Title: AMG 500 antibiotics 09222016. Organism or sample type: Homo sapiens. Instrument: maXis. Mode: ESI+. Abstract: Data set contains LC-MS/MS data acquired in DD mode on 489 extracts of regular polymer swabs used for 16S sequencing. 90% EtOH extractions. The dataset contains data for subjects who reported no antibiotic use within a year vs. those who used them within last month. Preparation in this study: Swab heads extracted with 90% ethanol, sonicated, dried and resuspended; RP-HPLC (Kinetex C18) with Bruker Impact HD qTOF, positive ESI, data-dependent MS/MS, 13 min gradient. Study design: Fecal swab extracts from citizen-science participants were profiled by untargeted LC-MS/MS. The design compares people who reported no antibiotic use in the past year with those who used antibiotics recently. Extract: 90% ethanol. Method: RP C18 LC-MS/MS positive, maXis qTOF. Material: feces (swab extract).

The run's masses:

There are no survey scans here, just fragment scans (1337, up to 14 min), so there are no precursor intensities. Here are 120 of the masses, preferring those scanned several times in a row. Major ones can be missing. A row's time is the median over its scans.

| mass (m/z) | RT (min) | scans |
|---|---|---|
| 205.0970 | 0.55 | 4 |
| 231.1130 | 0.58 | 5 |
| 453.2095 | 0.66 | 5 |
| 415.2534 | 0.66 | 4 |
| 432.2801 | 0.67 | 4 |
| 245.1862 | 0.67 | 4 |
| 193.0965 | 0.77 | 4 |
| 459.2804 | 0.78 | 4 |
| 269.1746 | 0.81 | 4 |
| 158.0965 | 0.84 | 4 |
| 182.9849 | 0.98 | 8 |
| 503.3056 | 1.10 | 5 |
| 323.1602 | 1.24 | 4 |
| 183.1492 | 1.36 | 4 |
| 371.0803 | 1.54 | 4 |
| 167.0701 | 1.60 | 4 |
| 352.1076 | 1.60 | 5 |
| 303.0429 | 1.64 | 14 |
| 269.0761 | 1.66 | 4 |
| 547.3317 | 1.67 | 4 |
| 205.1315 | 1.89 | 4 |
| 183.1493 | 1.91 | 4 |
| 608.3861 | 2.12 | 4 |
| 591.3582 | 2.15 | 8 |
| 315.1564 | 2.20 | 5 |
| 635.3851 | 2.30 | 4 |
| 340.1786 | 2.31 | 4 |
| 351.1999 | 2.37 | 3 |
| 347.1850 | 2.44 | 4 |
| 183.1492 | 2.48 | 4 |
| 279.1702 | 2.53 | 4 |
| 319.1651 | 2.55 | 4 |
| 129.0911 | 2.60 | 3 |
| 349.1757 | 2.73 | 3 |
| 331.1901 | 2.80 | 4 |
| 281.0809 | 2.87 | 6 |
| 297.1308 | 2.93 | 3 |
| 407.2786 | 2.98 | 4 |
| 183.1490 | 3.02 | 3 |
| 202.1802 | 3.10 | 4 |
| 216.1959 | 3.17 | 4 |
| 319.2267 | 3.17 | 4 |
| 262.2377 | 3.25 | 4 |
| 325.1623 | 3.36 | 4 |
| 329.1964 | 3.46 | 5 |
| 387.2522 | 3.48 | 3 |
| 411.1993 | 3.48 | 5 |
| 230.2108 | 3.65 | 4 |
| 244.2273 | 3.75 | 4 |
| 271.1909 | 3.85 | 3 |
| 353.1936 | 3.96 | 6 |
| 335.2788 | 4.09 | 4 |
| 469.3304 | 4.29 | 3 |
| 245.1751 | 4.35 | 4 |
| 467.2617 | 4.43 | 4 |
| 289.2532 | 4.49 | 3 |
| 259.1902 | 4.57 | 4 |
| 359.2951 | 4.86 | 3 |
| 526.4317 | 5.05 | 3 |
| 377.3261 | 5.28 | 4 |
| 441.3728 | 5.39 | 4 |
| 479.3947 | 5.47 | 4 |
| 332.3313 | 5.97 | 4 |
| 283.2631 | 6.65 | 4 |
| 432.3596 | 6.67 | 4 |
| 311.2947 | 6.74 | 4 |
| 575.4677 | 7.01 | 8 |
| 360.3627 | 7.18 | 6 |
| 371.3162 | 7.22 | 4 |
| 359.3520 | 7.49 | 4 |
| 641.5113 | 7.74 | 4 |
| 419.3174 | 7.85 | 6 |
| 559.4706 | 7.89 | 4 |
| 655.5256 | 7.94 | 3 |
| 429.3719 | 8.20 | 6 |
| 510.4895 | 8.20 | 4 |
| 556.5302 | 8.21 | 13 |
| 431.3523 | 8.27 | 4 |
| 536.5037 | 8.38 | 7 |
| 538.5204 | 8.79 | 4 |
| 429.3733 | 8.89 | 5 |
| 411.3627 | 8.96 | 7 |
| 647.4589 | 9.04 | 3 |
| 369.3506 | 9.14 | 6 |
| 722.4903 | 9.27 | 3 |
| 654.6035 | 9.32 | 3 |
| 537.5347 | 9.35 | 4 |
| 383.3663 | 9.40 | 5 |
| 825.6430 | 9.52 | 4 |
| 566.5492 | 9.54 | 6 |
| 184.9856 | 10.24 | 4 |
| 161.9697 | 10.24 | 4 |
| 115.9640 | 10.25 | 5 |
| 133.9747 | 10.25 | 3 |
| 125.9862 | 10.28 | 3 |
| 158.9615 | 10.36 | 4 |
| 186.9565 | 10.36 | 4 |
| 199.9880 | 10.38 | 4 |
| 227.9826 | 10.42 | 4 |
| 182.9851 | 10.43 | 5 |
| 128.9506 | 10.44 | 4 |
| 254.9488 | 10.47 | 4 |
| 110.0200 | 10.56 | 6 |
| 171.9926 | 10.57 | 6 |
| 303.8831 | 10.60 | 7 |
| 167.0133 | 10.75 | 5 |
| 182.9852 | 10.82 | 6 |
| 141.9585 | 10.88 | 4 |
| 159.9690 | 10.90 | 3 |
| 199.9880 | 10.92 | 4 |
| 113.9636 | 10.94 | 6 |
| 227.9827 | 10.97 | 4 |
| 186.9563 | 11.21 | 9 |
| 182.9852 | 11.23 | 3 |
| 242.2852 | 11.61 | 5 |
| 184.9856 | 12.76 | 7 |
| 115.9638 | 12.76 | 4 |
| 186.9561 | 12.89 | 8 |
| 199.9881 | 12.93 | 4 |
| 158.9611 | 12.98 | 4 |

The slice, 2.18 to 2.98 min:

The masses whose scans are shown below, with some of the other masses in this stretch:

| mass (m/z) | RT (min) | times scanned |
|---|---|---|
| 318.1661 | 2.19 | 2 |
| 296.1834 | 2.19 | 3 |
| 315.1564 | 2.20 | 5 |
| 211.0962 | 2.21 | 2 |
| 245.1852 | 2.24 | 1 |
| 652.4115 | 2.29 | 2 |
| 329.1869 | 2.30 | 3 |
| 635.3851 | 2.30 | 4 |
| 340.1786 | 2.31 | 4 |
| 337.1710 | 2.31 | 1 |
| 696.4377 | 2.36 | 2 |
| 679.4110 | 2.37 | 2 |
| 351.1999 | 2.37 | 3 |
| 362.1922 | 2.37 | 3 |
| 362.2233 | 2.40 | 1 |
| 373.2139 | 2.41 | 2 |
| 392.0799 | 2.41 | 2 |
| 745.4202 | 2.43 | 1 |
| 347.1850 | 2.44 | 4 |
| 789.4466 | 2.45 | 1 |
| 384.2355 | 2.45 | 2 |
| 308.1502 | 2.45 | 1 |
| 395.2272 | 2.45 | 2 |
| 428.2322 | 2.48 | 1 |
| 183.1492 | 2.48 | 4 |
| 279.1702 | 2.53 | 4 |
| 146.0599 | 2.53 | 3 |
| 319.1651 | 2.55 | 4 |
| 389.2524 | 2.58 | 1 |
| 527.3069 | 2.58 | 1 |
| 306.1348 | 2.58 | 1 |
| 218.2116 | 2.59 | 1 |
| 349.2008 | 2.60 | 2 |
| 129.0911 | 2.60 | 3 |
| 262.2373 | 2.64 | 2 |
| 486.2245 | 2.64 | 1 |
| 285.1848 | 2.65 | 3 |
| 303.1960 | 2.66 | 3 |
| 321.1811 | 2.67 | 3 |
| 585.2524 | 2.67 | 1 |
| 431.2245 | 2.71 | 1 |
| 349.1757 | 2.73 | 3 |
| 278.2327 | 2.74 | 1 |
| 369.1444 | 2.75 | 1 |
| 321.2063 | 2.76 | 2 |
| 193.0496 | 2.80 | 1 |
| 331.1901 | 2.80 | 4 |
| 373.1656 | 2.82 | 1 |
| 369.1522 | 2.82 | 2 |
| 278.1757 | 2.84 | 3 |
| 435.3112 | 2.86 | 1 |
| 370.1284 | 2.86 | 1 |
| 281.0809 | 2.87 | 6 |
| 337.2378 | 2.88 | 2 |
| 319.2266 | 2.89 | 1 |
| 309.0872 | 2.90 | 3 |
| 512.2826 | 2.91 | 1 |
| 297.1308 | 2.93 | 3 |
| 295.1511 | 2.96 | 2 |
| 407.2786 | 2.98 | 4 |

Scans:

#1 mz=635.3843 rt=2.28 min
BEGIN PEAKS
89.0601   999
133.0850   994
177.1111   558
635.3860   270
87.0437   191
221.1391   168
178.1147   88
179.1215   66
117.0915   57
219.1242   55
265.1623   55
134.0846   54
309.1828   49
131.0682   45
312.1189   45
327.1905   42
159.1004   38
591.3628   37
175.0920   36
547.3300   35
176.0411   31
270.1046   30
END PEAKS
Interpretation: The ion is C28H59O15+. Likely class: Organooxygen compounds.
Fragment ions: 87.0437 C4H7O2+; 89.0601 C4H9O2+; 117.0915 C6H13O2+; 133.0850 C6H13O3+; 177.1111 C8H17O4+; 221.1391 C10H21O5+; 635.3860 C28H59O15+ (precursor)

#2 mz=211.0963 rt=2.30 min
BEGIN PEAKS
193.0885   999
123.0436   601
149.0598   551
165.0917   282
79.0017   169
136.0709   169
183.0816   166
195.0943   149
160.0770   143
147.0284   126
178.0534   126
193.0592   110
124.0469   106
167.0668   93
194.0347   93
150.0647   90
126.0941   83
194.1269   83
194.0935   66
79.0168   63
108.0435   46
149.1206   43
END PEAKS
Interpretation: Tentative composition C11H15O4+. This scan alone may not settle the call.

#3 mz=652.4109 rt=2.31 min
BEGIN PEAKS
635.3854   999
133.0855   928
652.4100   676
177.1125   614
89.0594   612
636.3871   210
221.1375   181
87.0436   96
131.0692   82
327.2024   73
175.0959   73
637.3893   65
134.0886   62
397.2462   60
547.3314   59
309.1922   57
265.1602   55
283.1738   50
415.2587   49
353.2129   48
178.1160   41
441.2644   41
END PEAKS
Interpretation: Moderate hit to HO-PEG14-OH, OCCOCCOCCOCCOCCOCCOCCOCCOCCOCCOCCOCCOCCOCCO; C28H58O15 as [M+NH4]+. The formula is firmer than the structure.
Fragment ions: 87.0436 C4H7O2+; 89.0594 C4H9O2+; 131.0692 C6H11O3+; 133.0855 C6H13O3+; 175.0959 C8H15O4+; 177.1125 C8H17O4+; 221.1375 C10H21O5+; 635.3854 C28H59O15+ (NH3 lost); 652.4100 C28H62NO15+ (precursor)

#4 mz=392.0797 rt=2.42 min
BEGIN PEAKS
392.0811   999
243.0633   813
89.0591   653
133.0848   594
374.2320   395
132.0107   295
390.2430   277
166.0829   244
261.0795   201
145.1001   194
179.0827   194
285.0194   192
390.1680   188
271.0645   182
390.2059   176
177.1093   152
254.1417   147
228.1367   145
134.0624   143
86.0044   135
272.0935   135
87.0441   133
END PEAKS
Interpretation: Small ions: 89.0591 C4H9O2+, 87.0441 C4H7O2+. Possible markers: 89.0591 (polyethylene glycol unit). No confident formula. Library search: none.

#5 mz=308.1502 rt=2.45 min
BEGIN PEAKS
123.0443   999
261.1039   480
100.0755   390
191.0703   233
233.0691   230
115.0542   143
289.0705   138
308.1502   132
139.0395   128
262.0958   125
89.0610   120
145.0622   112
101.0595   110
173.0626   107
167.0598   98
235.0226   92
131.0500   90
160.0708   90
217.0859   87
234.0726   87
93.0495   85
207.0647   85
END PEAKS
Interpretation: Small ions: 139.0395 C7H7O3+, 123.0443 C7H7O2+, 115.0542 C9H7+, 101.0595 C5H9O2+, 100.0755 C5H10NO+. No confident formula. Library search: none.

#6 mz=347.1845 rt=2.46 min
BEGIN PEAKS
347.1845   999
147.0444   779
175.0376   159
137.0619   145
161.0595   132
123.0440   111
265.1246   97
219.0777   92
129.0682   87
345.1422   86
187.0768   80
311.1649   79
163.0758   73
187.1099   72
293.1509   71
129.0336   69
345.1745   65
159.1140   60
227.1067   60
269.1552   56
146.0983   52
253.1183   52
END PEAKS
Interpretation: The ion is C20H27O5+.
Fragment ions: 123.0440 C7H7O2+; 129.0336 C9H5O+; 147.0444 C9H7O2+; 161.0595 C10H9O2+; 163.0758 C10H11O2+; 227.1067 C15H15O2+; 311.1649 C20H23O3+ (2 H2O lost); 347.1845 C20H27O5+ (precursor)

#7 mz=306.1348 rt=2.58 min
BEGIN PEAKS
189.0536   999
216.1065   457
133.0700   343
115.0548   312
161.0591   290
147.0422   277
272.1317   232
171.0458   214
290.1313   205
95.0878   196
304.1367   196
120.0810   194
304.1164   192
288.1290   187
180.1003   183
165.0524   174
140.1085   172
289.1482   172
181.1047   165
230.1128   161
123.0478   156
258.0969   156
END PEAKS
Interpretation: Small ions: 120.0810 C8H10N+, 115.0548 C9H7+. Possible markers: 120.0810 (phenylalanine immonium). No confident formula. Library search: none.

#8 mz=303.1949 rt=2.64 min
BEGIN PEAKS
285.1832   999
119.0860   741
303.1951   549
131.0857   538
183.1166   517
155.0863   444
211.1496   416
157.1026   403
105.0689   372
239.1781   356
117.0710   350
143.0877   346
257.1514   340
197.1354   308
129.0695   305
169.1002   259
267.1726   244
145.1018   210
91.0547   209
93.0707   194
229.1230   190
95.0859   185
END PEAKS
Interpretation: The ion is C19H27O3+.
Fragment ions: 91.0547 C7H7+; 93.0707 C7H9+; 95.0859 C7H11+; 105.0689 C8H9+; 119.0860 C9H11+; 129.0695 C10H9+; 131.0857 C10H11+; 145.1018 C11H13+; 169.1002 C13H13+; 183.1166 C14H15+; 229.1230 C15H17O2+ (C4H10O lost); 239.1781 C18H23+ (CH2O2 + H2O lost); 285.1832 C19H25O2+ (H2O lost); 303.1951 C19H27O3+ (precursor)

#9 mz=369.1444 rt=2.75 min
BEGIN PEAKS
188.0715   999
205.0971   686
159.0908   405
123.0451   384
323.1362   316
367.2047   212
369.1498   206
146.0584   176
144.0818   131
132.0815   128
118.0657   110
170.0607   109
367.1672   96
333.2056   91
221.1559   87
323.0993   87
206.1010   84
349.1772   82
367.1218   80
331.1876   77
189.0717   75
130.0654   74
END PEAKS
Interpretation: Small ions: 159.0908 C10H11N2+, 130.0654 C9H8N+, 118.0657 C8H8N+. Possible markers: 159.0908 (tryptophan immonium). No confident formula. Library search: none.

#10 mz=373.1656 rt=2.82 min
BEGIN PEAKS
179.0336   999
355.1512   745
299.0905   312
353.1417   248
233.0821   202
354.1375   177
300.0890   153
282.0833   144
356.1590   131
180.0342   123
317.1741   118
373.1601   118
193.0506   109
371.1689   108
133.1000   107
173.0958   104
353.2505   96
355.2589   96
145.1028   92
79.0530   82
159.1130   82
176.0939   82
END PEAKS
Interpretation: Small ions: 159.1130 C7H15N2O2+. No confident formula. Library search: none.

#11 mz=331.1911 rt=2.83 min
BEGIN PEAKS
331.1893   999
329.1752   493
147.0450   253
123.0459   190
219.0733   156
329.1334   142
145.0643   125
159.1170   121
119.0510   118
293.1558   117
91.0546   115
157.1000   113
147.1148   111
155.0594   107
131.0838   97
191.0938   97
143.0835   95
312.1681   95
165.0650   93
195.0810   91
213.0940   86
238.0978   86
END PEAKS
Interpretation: Tentative composition C20H27O4+.

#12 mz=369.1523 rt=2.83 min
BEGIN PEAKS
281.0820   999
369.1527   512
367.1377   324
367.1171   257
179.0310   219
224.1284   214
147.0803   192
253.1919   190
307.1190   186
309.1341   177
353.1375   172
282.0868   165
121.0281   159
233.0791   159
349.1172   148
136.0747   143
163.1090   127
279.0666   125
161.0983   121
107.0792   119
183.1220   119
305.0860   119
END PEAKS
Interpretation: Tentative composition C16H26NaO8+. This scan alone may not settle the call. Some main peaks are unassigned, so the spectrum may be mixed.

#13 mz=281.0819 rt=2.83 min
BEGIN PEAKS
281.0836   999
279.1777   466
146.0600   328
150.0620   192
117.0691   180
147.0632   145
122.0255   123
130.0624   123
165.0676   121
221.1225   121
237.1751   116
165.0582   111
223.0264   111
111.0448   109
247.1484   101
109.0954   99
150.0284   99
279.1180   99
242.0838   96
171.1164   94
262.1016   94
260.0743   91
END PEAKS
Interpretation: Small ions: 171.1164 C13H15+, 117.0691 C9H9+. No confident formula. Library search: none.

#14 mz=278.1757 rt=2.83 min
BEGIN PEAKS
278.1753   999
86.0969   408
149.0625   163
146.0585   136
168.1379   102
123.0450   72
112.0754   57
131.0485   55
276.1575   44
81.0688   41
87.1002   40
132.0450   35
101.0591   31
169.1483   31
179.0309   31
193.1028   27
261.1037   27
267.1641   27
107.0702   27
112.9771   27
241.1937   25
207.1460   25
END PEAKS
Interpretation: Likely formula C16H23NO3 ([M+H]+, ion C16H24NO3+).
Chance of each structure for C16H23NO3 [M+H]+: O=C(CCCCc1ccc(O)c(O)c1)N1CCCCC1 (33%); none of these (67%)
Fragment ions: 86.0969 C5H12N+; 101.0591 C5H9O2+; 107.0702 C4H11O3+; 112.0754 C6H10NO+; 131.0485 C9H7O+; 132.0450 C8H6NO+; 168.1379 C10H18NO+; 278.1753 C16H24NO3+ (precursor)

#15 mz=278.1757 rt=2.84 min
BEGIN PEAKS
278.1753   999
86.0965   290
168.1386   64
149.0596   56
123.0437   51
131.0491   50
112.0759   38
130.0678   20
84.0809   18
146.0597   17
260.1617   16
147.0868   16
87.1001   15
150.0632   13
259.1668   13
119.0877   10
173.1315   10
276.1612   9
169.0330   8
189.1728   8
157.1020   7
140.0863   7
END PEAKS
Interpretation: Likely O=C(CCCCc1ccc(O)c(O)c1)N1CCCCC1 (C16H23NO3, [M+H]+). Likely class: Piperidines.
Chance of each structure for C16H23NO3 [M+H]+: O=C(CCCCc1ccc(O)c(O)c1)N1CCCCC1 (71%); none of these (29%)
Fragment ions: 84.0809 C5H10N+ tetrahydropyridinium (piperidine type); 86.0965 C5H12N+ (*N1CCCCC1); 112.0759 C6H10NO+ (*C(=O)N1CCCCC1); 123.0437 C7H7O2+ (*Cc1ccc(O)c(O)c1); 131.0491 C9H7O+; 146.0597 C9H8NO+; 149.0596 C9H9O2+; 168.1386 C10H18NO+ (*CCCCC(=O)N1CCCCC1); 278.1753 C16H24NO3+ (precursor)

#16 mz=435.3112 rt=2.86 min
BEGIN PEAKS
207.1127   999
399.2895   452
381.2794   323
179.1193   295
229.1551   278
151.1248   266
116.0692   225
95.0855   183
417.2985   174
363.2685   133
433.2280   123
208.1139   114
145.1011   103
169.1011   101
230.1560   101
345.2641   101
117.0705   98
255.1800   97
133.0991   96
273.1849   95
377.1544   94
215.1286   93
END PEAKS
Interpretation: Tentative composition C26H43O5+. This scan alone may not settle the call. Some main peaks are unassigned, so the spectrum may be mixed.

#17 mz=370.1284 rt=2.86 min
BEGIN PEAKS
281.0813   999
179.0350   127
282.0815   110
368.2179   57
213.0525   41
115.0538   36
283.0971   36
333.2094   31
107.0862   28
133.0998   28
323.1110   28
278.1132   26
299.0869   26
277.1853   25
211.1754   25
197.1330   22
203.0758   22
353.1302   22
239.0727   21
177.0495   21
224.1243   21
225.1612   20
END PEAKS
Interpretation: The ion is C20H20NO6+.
Fragment ions: 281.0813 C17H13O4+ (C3H7NO2 lost)

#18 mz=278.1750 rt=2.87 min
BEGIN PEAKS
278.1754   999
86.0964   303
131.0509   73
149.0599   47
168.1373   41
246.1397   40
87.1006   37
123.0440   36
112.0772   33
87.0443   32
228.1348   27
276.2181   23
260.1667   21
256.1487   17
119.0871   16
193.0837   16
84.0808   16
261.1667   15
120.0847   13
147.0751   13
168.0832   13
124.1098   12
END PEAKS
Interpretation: Likely formula C16H23NO3 ([M+H]+, ion C16H24NO3+).
Chance of each structure for C16H23NO3 [M+H]+: O=C(CCCCc1ccc(O)c(O)c1)N1CCCCC1 (14%); none of these (86%)
Fragment ions: 84.0808 C5H10N+; 86.0964 C5H12N+; 87.0443 C4H7O2+; 123.0440 C7H7O2+; 149.0599 C9H9O2+; 168.1373 C10H18NO+; 278.1754 C16H24NO3+ (precursor)

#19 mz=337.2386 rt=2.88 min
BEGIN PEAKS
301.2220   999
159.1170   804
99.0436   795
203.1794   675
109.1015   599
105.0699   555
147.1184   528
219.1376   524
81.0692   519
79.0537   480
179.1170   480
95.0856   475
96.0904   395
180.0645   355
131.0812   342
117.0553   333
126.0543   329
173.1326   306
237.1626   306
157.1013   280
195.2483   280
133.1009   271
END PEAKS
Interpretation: Small ions: 173.1326 C13H17+, 159.1170 C12H15+, 133.1009 C10H13+, 131.0812 C5H11N2O2+, 109.1015 C8H13+, 105.0699 C8H9+, 95.0856 C7H11+, 81.0692 C6H9+, 79.0537 C6H7+. No confident formula. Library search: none.

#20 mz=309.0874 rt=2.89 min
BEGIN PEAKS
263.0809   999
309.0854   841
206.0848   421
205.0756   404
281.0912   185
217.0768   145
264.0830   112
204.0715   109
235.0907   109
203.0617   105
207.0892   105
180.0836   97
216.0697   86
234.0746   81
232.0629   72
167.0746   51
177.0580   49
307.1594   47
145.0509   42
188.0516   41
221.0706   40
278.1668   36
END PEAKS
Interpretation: Tentative composition C17H13N2O4+. This scan alone may not settle the call.
Chance of each structure for C17H12N2O4 [M+H]+: Flazin, O=C(O)c1cc2c([nH]c3ccccc32)c(-c2ccc(CO)o2)n1 (34%); Chaetominedione, O=c1[nH]c(O)c2cc3ccccc3nc2c1-c1ccc(CO)o1 (3%); none of these (63%)
Fragment ions: 205.0756 C14H9N2+; 217.0768 C15H9N2+ (C2H4O4 lost); 263.0809 C16H11N2O2+ (CH2O2 lost); 281.0912 C16H13N2O3+ (CO lost); 309.0854 C17H13N2O4+ (precursor)

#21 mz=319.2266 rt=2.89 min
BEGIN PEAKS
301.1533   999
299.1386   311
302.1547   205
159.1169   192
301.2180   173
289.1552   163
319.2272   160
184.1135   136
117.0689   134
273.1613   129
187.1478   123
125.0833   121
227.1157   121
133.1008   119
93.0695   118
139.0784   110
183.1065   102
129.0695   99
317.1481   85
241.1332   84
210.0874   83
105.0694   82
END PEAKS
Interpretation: The ion is C20H31O3+. Some main peaks are unassigned, so the spectrum may be mixed.

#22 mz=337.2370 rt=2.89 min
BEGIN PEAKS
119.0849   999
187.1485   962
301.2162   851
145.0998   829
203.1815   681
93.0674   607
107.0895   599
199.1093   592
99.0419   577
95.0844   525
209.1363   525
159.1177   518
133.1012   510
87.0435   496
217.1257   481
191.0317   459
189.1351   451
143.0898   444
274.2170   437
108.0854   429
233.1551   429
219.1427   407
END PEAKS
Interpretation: The ion is C20H33O4+. Some main peaks are unassigned, so the spectrum may be mixed.

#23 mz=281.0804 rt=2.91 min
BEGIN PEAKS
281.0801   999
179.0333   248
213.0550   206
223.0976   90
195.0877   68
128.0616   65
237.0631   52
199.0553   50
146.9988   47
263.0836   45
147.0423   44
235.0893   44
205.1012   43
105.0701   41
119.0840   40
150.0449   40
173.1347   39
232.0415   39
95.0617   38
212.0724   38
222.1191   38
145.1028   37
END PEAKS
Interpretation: Tentative composition C17H13O4+.

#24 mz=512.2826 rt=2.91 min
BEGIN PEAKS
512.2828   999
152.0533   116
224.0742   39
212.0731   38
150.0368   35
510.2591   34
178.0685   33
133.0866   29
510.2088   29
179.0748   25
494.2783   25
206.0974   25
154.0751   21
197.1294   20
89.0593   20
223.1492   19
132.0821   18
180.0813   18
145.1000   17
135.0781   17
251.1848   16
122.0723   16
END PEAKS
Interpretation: Small ions: 89.0593 C4H9O2+. Possible markers: 89.0593 (polyethylene glycol unit). No confident formula. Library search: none.

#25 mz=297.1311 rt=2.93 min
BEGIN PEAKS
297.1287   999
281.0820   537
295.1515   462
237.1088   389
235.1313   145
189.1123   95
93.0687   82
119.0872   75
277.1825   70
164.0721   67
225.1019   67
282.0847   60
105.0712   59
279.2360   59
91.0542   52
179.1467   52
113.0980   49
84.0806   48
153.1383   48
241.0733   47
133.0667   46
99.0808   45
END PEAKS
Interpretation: Tentative composition C13H22NaO6+.

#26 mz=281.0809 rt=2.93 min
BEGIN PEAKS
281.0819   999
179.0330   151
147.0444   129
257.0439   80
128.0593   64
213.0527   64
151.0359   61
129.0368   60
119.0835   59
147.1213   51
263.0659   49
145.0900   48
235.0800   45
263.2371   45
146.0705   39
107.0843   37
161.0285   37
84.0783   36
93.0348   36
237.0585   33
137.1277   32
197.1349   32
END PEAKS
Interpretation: The ion is C17H13O4+.

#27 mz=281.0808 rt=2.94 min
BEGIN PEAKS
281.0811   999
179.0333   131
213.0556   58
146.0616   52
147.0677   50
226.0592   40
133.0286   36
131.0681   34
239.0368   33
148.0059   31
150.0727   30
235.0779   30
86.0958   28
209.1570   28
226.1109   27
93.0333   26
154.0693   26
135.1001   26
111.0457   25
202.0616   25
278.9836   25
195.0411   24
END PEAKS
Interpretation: Small ions: 93.0333 C6H5O+, 86.0958 C5H12N+. Possible markers: 86.0958 (leucine or isoleucine immonium). No confident formula. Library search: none.

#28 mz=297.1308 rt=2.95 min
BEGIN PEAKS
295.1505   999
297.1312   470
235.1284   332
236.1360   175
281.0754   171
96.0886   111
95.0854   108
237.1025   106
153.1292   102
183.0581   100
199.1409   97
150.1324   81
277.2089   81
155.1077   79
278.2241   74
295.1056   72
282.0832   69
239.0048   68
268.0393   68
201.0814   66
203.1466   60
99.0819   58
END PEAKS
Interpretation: The ion is C13H22NaO6+. This scan alone may not settle the call. Some main peaks are unassigned, so the spectrum may be mixed.

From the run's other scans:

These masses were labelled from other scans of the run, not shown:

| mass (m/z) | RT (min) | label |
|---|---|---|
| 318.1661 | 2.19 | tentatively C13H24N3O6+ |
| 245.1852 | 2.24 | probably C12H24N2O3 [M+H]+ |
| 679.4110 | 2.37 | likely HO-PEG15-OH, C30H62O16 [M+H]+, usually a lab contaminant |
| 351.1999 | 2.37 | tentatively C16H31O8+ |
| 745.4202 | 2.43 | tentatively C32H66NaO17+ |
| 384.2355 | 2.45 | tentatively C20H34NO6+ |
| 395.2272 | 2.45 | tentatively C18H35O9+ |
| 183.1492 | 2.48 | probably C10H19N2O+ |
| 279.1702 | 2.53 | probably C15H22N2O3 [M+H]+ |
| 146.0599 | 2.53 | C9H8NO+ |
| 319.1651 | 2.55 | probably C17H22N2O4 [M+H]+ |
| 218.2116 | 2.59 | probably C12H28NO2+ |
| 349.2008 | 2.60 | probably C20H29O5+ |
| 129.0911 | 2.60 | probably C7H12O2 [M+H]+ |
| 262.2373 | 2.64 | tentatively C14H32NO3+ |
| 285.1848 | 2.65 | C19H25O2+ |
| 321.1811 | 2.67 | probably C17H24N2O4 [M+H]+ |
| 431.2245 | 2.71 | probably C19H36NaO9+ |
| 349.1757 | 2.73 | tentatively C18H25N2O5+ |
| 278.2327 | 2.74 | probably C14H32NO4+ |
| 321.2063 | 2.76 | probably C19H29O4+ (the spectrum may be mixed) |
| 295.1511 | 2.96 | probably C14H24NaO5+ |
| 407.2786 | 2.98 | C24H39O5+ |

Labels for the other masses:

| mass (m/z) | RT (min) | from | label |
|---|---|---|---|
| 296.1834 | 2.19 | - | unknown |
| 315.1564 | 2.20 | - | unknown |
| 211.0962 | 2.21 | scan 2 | tentatively C11H15O4+ |
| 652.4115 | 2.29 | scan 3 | tentatively HO-PEG14-OH or an isomer, C28H58O15 [M+NH4]+, usually a lab contaminant |
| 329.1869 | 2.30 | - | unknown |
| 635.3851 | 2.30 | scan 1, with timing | probably [M+H]+ of the molecule that gives 652.4115 (tentatively HO-PEG14-OH or an isomer), usually a lab contaminant |
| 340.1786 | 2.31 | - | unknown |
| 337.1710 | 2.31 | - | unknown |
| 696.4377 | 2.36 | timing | probably [M+NH4]+ of the molecule that gives 679.4110 (likely HO-PEG15-OH), usually a lab contaminant |
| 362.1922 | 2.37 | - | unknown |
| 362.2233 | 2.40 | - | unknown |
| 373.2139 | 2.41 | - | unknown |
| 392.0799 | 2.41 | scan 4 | unknown |
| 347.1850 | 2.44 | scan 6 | C20H27O5+ |
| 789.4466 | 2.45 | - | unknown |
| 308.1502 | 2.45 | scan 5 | unknown |
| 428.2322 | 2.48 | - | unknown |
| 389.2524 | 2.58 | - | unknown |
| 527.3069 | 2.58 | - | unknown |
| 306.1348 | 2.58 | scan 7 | unknown |
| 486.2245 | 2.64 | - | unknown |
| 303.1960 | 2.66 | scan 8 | C19H27O3+ |
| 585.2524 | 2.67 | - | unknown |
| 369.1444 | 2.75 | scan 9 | unknown |
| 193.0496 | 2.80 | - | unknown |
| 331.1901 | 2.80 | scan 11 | tentatively C20H27O4+ |
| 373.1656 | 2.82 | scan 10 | unknown |
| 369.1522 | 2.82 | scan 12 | tentatively C16H26NaO8+ (the spectrum may be mixed) |
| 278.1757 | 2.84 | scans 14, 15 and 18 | likely O=C(CCCCc1ccc(O)c(O)c1)N1CCCCC1, C16H23NO3 [M+H]+ |
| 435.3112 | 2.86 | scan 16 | tentatively C26H43O5+ (the spectrum may be mixed) |
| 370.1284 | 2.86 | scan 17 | C20H20NO6+ |
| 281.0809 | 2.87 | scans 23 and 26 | tentatively C17H13O4+ |
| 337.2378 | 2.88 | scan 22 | probably C20H33O4+ (the spectrum may be mixed) |
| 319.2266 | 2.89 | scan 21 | probably C20H31O3+ (the spectrum may be mixed) |
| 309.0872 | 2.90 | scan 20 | tentatively C17H13N2O4+ |
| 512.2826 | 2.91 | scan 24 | unknown |
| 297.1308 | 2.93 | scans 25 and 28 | tentatively C13H22NaO6+ |

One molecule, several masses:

- At 2.29 min, 2 masses probably come from one molecule, tentatively HO-PEG14-OH or an isomer (C28H58O15), usually a lab contaminant: 652.4115 [M+NH4]+ and 635.3851 [M+H]+.
- At 2.37 min, 2 masses probably come from one molecule, likely HO-PEG15-OH (C30H62O16), usually a lab contaminant: 679.4110 [M+H]+ and 696.4377 [M+NH4]+.